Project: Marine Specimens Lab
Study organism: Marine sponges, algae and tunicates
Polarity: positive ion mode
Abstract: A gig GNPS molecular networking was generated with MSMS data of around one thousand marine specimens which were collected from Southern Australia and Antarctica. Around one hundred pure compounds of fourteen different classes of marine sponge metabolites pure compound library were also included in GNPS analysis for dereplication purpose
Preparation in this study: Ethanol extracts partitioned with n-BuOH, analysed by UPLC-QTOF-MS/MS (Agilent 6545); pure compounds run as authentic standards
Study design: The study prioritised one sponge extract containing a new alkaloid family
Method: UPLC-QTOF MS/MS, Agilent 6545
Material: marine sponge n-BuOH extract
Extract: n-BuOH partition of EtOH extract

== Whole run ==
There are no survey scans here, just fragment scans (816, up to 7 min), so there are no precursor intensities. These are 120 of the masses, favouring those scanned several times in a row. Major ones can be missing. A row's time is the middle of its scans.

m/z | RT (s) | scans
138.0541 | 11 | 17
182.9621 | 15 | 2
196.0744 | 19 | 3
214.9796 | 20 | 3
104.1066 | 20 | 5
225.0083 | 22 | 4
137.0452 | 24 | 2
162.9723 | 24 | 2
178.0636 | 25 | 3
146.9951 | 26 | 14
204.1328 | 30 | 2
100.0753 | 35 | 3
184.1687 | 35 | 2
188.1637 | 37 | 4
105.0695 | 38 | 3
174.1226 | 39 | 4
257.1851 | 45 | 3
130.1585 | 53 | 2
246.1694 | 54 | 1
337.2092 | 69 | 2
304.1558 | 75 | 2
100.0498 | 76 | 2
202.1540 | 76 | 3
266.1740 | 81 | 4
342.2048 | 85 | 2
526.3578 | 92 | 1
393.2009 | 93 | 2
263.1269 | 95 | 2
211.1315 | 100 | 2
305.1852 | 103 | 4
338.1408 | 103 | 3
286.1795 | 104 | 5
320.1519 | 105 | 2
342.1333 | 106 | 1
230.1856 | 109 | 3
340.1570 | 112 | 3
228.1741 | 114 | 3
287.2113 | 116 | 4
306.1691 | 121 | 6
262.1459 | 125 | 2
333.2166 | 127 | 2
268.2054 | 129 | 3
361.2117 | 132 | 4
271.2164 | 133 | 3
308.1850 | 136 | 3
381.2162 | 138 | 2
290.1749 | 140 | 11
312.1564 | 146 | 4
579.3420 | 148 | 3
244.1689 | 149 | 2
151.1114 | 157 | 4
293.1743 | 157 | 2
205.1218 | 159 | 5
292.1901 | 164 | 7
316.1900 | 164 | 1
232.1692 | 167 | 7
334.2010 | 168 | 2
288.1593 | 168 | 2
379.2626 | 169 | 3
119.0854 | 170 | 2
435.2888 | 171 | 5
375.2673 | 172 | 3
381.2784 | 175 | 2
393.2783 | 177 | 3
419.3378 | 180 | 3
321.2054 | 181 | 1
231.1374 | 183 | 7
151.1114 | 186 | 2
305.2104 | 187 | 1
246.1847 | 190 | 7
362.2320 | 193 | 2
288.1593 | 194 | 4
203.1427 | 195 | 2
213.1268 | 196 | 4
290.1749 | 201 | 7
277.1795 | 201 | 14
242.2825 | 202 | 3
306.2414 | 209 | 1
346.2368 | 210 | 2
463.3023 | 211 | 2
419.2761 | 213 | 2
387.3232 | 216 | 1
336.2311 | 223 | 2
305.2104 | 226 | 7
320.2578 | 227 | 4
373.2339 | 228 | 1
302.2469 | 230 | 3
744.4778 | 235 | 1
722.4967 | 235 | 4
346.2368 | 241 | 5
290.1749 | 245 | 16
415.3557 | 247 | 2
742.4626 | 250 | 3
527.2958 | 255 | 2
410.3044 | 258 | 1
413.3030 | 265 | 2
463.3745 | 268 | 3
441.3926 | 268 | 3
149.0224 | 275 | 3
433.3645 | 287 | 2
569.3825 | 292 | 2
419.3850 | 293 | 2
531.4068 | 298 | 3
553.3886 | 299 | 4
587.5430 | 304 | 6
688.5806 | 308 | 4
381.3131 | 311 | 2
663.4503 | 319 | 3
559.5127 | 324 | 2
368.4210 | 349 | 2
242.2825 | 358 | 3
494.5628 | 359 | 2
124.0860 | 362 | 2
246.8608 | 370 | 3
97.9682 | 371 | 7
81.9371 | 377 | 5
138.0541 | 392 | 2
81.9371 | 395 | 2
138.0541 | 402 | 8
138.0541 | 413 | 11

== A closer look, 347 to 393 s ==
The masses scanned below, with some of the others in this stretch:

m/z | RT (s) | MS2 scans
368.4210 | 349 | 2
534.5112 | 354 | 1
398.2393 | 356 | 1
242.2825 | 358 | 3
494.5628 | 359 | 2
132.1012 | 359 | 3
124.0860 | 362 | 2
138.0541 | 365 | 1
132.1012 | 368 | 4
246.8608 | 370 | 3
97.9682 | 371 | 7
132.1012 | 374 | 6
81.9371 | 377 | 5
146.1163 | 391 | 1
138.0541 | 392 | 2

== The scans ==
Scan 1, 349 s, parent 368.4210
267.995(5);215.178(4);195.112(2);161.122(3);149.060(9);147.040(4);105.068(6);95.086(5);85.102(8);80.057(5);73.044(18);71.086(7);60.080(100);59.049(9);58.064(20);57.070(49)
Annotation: [M]+ of C25H54N; a weak lead is docosyl(trimethyl)azanium, CCCCCCCCCCCCCCCCCCCCCC[N+](C)(C)C or something close to it. Class: Organonitrogen compounds.
Candidates for C25H54N [M]+, with the chance of each:
- docosyl(trimethyl)azanium, CCCCCCCCCCCCCCCCCCCCCC[N+](C)(C)C: 0.39
- none of these: 0.61
Fragment ions:
- 85.102 = C6H13+
- 71.086 = C5H11+
- 60.080 = C3H10N+
- 58.064 = C3H8N+
- 57.070 = C4H9+

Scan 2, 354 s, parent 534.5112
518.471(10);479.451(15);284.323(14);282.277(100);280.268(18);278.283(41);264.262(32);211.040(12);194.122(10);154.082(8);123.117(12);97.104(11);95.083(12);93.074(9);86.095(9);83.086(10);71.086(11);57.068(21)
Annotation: By mass alone: 123.117 C9H15+, 86.095 C5H12N+, 83.086 C6H11+, 71.086 C5H11+.

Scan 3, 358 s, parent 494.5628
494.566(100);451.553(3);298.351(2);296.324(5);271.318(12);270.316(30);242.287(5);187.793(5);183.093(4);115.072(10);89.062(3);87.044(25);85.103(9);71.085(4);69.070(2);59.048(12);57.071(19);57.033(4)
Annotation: Ion formula probably C34H72N+.

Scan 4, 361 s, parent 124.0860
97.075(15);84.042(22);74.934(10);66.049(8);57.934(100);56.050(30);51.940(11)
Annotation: Neutral losses: HCN to 97.075. By mass alone: 56.050 C3H6N+.

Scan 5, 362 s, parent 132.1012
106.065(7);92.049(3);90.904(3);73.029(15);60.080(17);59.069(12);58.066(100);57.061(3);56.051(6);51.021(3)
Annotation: [M+H]+ of C6H13NO2; probably Beta-alanine betaine, C[N+](C)(C)CCC(=O)[O-] or a near isomer. Class: Organonitrogen compounds.
Fragment ions:
- 73.029 = C3H5O2+ loss of C3H9N
- 60.080 = C3H10N+ protonated trimethylamine
- 58.066 = C3H8N+ dimethyliminium

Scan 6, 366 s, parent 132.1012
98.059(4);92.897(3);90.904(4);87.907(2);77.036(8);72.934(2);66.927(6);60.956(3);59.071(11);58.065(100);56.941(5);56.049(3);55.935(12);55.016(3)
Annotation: Likely formula C6H13NO2 ([M+H]+, ion C6H14NO2+). Class: Carboxylic acids and derivatives.
Fragment ions:
- 58.065 = C3H8N+ loss of C3H6O2

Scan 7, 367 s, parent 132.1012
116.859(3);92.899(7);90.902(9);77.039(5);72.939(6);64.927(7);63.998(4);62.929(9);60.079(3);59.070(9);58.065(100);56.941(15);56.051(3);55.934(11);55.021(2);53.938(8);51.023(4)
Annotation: Likely formula C6H13NO2 ([M+H]+, ion C6H14NO2+). Class: Carboxylic acids and derivatives.
Fragment ions:
- 58.065 = C3H8N+ loss of C3H6O2
- 51.023 = C4H3+

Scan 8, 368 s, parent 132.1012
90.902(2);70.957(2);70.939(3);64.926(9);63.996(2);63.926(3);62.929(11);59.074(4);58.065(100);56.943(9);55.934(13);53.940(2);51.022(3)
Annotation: Likely formula C6H13NO2 ([M+H]+, ion C6H14NO2+). Class: Carboxylic acids and derivatives.
Fragment ions:
- 58.065 = C3H8N+ loss of C3H6O2

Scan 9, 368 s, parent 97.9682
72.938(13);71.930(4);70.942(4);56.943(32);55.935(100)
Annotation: Likely inorganic or metal-containing ion.

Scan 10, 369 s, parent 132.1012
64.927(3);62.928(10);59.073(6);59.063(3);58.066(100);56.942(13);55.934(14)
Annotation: Likely formula C6H13NO2 ([M+H]+, ion C6H14NO2+). Class: Carboxylic acids and derivatives.
Fragment ions:
- 58.066 = C3H8N+ loss of C3H6O2

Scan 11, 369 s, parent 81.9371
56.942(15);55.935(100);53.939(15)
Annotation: Likely inorganic or metal-containing ion.

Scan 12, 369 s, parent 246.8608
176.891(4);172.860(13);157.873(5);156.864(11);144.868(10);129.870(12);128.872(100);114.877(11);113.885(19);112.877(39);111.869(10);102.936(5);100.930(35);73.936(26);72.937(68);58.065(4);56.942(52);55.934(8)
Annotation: Likely inorganic or metal-containing ion.

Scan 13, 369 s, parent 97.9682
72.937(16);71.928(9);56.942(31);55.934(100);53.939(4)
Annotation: Likely inorganic or metal-containing ion.

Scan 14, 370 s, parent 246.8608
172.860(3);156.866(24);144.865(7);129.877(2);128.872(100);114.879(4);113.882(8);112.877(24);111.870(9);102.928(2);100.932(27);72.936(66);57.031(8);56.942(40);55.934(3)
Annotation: Likely inorganic or metal-containing ion.

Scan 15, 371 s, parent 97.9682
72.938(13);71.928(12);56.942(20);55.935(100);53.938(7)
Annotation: Likely inorganic or metal-containing ion.

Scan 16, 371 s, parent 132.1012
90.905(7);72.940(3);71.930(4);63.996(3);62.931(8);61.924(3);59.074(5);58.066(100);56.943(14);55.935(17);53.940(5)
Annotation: Likely formula C6H13NO2 ([M+H]+, ion C6H14NO2+). Class: Carboxylic acids and derivatives.
Fragment ions:
- 58.066 = C3H8N+ loss of C3H6O2

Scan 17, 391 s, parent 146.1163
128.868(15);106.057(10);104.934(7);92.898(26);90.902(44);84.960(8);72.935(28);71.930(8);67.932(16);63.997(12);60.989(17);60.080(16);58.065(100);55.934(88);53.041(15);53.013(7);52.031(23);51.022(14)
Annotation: Ion formula probably C7H16NO2+. Some main peaks are unassigned, so the spectrum may be mixed.

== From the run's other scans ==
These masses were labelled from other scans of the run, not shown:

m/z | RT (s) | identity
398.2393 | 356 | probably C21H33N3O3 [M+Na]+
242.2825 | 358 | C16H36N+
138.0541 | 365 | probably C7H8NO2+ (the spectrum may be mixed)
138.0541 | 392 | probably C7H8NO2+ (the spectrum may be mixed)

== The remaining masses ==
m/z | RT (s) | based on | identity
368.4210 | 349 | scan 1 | tentatively docosyl(trimethyl)azanium or an isomer, C25H54N [M]+, usually a lab contaminant
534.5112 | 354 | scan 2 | unlabelled
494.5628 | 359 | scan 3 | tentatively C34H72N+
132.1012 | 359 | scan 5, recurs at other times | likely Beta-alanine betaine or an isomer, C6H13NO2 [M+H]+ (perhaps background, or a peak's tail)
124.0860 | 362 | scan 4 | unlabelled
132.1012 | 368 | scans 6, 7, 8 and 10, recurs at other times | probably C6H13NO2 [M+H]+ (perhaps background, or a peak's tail)
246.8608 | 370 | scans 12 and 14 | probably an inorganic or metal-containing ion
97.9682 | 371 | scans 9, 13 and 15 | probably an inorganic or metal-containing ion
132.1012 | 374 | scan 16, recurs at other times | probably C6H13NO2 [M+H]+ (perhaps background, or a peak's tail)
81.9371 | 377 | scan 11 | probably an inorganic or metal-containing ion
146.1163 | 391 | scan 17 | tentatively C7H16NO2+ (the spectrum may be mixed)